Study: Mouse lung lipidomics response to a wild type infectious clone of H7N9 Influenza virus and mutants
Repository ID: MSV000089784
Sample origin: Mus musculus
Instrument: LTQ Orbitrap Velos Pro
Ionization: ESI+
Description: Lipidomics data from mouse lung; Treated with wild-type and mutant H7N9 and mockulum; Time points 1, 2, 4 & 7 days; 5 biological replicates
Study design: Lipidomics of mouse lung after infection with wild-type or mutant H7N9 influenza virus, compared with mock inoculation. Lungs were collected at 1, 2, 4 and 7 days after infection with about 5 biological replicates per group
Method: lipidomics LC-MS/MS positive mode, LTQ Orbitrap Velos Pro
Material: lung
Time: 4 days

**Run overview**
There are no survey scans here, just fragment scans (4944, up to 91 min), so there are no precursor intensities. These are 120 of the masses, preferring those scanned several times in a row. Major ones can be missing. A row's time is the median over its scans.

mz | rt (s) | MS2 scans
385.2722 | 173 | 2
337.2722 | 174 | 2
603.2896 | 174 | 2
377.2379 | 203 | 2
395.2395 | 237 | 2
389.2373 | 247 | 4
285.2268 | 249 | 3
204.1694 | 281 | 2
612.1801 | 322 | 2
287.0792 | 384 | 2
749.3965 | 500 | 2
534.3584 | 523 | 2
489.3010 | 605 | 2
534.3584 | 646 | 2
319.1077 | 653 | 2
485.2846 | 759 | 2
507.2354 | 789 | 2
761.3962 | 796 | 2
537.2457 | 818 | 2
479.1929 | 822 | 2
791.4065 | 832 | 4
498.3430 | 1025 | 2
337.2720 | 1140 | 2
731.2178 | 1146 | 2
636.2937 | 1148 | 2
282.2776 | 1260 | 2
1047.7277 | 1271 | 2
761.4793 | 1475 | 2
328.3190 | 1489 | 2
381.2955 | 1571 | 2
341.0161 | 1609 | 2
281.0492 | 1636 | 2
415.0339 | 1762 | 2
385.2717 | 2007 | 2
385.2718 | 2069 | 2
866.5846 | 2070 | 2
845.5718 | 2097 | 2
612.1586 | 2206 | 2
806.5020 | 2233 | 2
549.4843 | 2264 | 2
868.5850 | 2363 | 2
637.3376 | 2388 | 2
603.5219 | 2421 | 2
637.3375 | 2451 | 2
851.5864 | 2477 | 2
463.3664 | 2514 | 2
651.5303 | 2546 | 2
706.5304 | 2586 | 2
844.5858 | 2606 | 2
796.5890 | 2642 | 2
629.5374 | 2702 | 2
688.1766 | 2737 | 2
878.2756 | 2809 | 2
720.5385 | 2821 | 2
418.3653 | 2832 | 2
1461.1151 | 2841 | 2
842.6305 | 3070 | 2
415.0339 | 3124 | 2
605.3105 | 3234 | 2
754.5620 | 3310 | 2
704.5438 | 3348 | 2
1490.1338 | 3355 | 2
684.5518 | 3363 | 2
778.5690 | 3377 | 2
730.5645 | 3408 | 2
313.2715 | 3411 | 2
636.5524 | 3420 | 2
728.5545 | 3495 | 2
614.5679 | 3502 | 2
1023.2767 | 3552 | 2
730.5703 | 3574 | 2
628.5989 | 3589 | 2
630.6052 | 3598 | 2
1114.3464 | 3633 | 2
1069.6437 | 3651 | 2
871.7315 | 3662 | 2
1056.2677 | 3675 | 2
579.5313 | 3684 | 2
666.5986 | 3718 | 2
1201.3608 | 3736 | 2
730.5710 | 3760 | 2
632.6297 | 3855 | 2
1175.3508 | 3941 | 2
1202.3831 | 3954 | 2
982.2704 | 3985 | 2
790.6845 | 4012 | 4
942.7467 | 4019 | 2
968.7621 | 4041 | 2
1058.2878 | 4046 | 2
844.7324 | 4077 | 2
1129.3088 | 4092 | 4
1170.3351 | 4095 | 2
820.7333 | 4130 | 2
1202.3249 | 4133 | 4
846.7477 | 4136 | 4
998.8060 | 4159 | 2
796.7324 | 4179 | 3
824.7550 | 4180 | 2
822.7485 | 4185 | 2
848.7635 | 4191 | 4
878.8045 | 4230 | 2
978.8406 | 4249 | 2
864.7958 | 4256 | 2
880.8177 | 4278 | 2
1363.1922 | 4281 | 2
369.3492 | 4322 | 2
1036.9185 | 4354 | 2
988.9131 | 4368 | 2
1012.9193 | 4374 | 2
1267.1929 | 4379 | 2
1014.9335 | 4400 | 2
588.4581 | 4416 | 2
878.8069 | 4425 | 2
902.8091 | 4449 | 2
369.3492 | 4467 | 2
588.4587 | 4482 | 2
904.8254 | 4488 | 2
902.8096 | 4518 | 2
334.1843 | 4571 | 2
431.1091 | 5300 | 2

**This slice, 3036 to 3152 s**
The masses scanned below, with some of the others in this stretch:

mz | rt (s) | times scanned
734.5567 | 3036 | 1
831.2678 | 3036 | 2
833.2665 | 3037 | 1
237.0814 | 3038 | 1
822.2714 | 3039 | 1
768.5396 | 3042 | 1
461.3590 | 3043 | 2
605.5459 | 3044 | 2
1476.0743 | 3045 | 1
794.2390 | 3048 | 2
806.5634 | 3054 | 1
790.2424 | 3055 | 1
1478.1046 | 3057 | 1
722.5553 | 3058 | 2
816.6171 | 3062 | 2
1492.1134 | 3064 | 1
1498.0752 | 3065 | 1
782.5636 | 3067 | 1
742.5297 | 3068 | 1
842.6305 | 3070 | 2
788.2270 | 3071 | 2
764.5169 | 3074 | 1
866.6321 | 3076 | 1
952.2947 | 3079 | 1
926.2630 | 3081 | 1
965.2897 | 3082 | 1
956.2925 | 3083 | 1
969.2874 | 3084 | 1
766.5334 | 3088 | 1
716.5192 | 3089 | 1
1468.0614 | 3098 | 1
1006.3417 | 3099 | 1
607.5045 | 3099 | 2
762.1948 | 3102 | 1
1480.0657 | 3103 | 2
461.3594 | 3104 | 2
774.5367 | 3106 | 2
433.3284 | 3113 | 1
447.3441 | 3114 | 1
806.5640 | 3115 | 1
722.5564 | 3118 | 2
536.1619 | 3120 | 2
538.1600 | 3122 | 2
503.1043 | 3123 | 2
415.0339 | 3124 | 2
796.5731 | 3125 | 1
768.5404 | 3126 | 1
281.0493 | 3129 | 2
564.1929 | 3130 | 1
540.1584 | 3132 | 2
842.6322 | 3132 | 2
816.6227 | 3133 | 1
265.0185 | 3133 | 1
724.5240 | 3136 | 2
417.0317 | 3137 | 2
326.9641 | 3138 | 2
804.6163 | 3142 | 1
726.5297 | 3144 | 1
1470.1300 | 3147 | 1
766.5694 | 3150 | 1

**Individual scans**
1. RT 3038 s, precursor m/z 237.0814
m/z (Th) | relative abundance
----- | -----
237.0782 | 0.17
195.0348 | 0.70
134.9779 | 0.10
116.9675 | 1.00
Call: Reads as inorganic or metal-containing ion.

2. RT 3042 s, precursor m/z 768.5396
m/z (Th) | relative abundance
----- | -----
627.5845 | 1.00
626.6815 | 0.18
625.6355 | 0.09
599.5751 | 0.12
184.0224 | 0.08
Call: Tentative composition C43H77NO8P+. What was isolated is the M+2 isotope of that ion.

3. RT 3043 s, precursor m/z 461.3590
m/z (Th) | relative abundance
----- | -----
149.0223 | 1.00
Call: Tentative composition C29H49O4+.
Possible structures for C29H48O4 [M+H]+ (probability):
- 1-O-decyl 2-O-undecyl benzene-1,2-dicarboxylate, CCCCCCCCCCCOC(=O)c1ccccc1C(=O)OCCCCCCCCCC: 0.16
- 1-O-decyl 2-O-(9-methyldecyl) benzene-1,2-dicarboxylate, CCCCCCCCCCOC(=O)c1ccccc1C(=O)OCCCCCCCCC(C)C: 0.07
- 2-O-heptan-2-yl 1-O-tetradecyl benzene-1,2-dicarboxylate, CCCCCCCCCCCCCCOC(=O)c1ccccc1C(=O)OC(C)CCCCC: 0.05
- 1-O-hexadecyl 2-O-(3-methylbutyl) benzene-1,2-dicarboxylate, CCCCCCCCCCCCCCCCOC(=O)c1ccccc1C(=O)OCCC(C)C: 0.04
- 2-O-(8-methylnonyl) 1-O-undecyl benzene-1,2-dicarboxylate, CCCCCCCCCCCOC(=O)c1ccccc1C(=O)OCCCCCCCC(C)C: 0.04
- none of these: 0.64
Peak assignments:
- 149.0223 C8H5O3+

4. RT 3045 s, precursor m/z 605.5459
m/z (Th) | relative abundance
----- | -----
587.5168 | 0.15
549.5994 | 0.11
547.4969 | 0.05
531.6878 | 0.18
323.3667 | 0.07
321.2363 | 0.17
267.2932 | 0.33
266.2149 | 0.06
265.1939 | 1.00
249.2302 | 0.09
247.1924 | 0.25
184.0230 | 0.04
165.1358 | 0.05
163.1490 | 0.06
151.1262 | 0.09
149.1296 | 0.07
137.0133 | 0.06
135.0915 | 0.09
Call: Tentative composition C39H73O4+.

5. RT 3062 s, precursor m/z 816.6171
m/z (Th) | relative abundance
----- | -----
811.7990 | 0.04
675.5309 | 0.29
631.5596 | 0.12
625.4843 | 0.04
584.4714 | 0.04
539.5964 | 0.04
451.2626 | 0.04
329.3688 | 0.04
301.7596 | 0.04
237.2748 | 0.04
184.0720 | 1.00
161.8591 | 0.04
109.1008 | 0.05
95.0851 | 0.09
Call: By mass alone: 109.1008 C8H13+, 95.0851 C7H11+.

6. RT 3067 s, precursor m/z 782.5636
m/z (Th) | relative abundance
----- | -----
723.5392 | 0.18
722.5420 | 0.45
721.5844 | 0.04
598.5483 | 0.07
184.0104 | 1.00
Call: Tentative composition C44H81NO8P+. This scan alone may not settle the call.

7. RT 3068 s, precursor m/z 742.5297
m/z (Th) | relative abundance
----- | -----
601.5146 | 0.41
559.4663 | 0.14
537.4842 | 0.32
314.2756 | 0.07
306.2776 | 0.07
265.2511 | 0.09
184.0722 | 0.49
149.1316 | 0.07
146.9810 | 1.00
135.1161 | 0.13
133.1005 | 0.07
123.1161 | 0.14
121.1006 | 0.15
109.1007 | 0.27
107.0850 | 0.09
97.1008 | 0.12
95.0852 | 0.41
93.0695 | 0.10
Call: Tentative composition C41H77NO8P+. This scan alone may not settle the call.
Peak assignments:
- 601.5146 C39H69O4+
- 537.4842 C34H65O4+
- 306.2776 C20H36NO+
- 265.2511 C18H33O+
- 184.0722 C5H15NO4P+
- 149.1316 C11H17+
- 135.1161 C10H15+
- 133.1005 C10H13+
- 123.1161 C9H15+
- 121.1006 C9H13+
- 109.1007 C8H13+
- 107.0850 C8H11+
- 97.1008 C7H13+
- 95.0852 C7H11+
- 93.0695 C7H9+

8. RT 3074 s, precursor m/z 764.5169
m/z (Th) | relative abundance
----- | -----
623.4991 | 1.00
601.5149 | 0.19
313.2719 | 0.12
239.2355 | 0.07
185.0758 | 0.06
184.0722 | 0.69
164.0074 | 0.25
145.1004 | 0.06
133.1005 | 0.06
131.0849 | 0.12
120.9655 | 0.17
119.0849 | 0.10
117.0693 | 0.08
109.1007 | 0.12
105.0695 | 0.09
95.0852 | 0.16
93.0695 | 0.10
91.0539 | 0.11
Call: The ion is C43H75NO8P+.
Peak assignments:
- 601.5149 C39H69O4+
- 313.2719 C19H37O3+
- 239.2355 C16H31O+
- 184.0722 C5H15NO4P+
- 145.1004 C11H13+
- 133.1005 C10H13+
- 131.0849 C10H11+
- 119.0849 C9H11+
- 117.0693 C9H9+
- 109.1007 C8H13+
- 105.0695 C8H9+
- 95.0852 C7H11+
- 93.0695 C7H9+
- 91.0539 C7H7+

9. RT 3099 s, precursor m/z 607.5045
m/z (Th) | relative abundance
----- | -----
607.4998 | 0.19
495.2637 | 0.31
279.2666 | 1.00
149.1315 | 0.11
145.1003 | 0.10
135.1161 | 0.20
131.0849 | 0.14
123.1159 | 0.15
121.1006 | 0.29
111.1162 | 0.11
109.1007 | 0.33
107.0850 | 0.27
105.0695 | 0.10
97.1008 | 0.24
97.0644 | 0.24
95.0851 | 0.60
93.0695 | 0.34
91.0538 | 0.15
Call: Tentative composition C41H67O3+.
Peak assignments:
- 607.4998 C41H67O3+ (precursor)
- 279.2666 C19H35O+
- 149.1315 C11H17+
- 145.1003 C11H13+
- 135.1161 C10H15+
- 131.0849 C10H11+
- 123.1159 C9H15+
- 121.1006 C9H13+
- 111.1162 C8H15+
- 109.1007 C8H13+
- 107.0850 C8H11+
- 105.0695 C8H9+
- 97.1008 C7H13+
- 97.0644 C6H9O+
- 95.0851 C7H11+
- 93.0695 C7H9+
- 91.0538 C7H7+

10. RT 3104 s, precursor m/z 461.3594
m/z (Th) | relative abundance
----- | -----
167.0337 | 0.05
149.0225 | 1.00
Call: C29H49O4+; most likely C29H48O4 as [M+H]+. No structure assigned.
Possible structures for C29H48O4 [M+H]+ (probability):
- 1-O-decyl 2-O-undecyl benzene-1,2-dicarboxylate, CCCCCCCCCCCOC(=O)c1ccccc1C(=O)OCCCCCCCCCC: 0.16
- 2-henicosoxycarbonylbenzoic acid, CCCCCCCCCCCCCCCCCCCCCOC(=O)c1ccccc1C(=O)O: 0.10
- 2-O-heptan-2-yl 1-O-tetradecyl benzene-1,2-dicarboxylate, CCCCCCCCCCCCCCOC(=O)c1ccccc1C(=O)OC(C)CCCCC: 0.03
- none of these: 0.71
Peak assignments:
- 167.0337 C8H7O4+
- 149.0225 C8H5O3+

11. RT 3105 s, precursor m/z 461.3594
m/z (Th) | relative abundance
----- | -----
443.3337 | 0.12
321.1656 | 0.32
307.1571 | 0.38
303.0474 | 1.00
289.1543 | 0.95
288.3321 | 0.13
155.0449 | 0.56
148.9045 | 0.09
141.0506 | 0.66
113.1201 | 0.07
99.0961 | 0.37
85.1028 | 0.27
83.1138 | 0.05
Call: The ion is C29H49O4+. This scan alone may not settle the call. Some main peaks are unassigned, so the spectrum may be mixed.

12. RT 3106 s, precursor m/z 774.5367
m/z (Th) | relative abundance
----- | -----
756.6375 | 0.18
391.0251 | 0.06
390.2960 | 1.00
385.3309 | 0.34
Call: The ion is C45H77NO7P+. This scan alone may not settle the call.

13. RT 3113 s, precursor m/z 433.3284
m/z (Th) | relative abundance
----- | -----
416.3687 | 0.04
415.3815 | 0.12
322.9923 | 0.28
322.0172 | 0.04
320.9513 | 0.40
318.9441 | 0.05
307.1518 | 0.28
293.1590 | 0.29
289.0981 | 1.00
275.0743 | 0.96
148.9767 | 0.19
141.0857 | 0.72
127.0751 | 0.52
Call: Tentative composition C27H45O4+. Some main peaks are unassigned, so the spectrum may be mixed.

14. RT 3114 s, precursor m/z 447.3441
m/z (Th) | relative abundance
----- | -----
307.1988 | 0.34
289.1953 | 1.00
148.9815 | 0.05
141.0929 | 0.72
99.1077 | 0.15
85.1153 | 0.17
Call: Tentative composition C28H47O4+. Some main peaks are unassigned, so the spectrum may be mixed.

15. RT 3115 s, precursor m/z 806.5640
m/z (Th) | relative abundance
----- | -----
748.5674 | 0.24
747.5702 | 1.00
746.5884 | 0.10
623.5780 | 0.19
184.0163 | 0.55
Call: Tentative composition C46H81NO8P+. This scan alone may not settle the call.

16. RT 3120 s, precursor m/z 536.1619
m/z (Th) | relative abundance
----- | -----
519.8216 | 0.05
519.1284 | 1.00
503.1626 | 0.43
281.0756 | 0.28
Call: Reads as siloxane background ion. This scan alone may not settle the call.

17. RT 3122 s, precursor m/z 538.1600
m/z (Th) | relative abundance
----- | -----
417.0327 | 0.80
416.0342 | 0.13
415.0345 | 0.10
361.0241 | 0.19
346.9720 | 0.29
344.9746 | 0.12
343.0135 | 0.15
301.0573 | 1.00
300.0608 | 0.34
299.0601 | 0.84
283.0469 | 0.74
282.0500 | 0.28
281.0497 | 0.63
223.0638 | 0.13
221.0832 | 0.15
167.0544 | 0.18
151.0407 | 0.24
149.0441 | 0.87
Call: By mass alone: 149.0441 C5H9O5+.

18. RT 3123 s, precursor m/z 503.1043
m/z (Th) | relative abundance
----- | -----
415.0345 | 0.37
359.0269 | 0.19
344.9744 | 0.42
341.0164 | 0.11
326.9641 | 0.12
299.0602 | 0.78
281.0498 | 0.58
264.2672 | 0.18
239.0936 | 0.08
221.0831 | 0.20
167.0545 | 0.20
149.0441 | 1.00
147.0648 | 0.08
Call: By mass alone: 149.0441 C5H9O5+, 147.0648 C6H11O4+.

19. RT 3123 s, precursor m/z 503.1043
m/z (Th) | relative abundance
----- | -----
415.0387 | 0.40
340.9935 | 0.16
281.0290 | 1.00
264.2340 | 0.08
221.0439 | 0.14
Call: Reads as siloxane background ion. This scan alone may not settle the call.

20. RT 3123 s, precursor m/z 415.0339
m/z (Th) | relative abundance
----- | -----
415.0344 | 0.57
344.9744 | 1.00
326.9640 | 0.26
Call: Reads as inorganic or metal-containing ion.

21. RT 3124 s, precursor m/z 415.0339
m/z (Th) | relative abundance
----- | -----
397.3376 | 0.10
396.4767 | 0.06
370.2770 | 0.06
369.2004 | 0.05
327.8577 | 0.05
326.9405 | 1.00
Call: Reads as inorganic or metal-containing ion. This scan alone may not settle the call.

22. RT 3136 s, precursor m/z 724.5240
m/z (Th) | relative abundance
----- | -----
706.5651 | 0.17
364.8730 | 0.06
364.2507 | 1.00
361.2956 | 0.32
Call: The ion is C41H75NO7P+. This scan alone may not settle the call.
Peak assignments:
- 361.2956 C23H39NO2+•

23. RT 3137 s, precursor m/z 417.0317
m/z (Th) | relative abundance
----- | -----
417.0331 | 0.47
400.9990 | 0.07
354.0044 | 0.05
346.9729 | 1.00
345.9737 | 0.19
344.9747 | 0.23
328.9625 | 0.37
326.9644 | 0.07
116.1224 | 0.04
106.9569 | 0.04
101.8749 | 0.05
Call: Reads as inorganic or metal-containing ion.

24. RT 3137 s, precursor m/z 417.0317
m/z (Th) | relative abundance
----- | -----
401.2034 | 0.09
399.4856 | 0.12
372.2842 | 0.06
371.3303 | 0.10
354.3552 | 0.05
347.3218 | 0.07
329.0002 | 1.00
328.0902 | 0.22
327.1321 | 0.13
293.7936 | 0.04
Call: Reads as inorganic or metal-containing ion. This scan alone may not settle the call.

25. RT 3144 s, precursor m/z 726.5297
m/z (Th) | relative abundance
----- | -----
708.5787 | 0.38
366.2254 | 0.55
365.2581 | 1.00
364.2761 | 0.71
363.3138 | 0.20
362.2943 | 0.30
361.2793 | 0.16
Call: Tentative composition C41H75NO7P+. What was isolated is the M+2 isotope of that ion.

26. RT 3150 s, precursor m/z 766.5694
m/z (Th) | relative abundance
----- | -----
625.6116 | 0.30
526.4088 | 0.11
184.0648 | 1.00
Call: Tentative composition C44H81NO7P+. This scan alone may not settle the call.

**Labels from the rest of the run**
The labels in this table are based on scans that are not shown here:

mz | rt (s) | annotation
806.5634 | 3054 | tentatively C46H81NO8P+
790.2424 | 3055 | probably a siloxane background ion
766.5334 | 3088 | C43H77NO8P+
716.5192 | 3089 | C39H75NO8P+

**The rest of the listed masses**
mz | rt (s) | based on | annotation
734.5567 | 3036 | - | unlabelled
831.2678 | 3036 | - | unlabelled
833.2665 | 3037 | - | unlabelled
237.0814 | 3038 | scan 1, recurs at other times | probably an inorganic or metal-containing ion (perhaps background, or a peak's tail)
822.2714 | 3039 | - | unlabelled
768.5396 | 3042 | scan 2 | perhaps an isotope peak of C43H77NO8P+
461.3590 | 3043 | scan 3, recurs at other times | tentatively C29H49O4+ (perhaps background, or a peak's tail)
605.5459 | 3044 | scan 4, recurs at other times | tentatively C39H73O4+ (perhaps background, or a peak's tail)
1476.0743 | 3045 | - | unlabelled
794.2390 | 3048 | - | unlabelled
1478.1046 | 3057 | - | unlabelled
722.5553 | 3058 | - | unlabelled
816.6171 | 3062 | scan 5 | unlabelled
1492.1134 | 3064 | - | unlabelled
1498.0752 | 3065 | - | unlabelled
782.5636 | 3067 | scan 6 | tentatively C44H81NO8P+
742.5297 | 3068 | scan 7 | tentatively C41H77NO8P+
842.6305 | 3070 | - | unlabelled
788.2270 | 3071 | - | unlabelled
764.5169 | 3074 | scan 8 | C43H75NO8P+
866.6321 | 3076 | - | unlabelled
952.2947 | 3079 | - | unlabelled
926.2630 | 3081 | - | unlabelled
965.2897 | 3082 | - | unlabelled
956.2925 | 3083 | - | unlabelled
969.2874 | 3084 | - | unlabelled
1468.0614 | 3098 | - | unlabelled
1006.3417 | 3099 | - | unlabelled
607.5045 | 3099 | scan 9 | tentatively C41H67O3+
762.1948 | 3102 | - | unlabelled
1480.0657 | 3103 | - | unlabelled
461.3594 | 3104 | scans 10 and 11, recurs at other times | probably C29H48O4 [M+H]+ (perhaps background, or a peak's tail)
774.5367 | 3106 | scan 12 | probably C45H77NO7P+
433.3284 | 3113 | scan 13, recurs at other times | tentatively C27H45O4+ (the spectrum may be mixed) (perhaps background, or a peak's tail)
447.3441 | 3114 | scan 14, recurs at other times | tentatively C28H47O4+ (the spectrum may be mixed) (perhaps background, or a peak's tail)
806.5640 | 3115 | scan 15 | tentatively C46H81NO8P+
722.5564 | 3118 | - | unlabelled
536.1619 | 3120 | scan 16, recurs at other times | probably a siloxane background ion (perhaps background, or a peak's tail)
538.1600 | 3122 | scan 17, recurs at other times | unlabelled (perhaps background, or a peak's tail)
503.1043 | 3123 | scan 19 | probably a siloxane background ion
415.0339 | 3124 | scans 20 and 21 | probably an inorganic or metal-containing ion
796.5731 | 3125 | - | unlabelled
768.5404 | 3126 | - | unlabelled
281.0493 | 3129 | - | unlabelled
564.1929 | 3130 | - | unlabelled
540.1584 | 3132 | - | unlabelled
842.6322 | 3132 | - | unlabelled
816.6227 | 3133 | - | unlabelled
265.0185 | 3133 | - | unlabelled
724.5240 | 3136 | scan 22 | probably C41H75NO7P+
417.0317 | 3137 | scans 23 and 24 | probably an inorganic or metal-containing ion
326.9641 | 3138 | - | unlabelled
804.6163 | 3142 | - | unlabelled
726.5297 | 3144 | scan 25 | perhaps an isotope peak of C41H75NO7P+
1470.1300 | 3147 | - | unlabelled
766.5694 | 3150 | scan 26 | tentatively C44H81NO7P+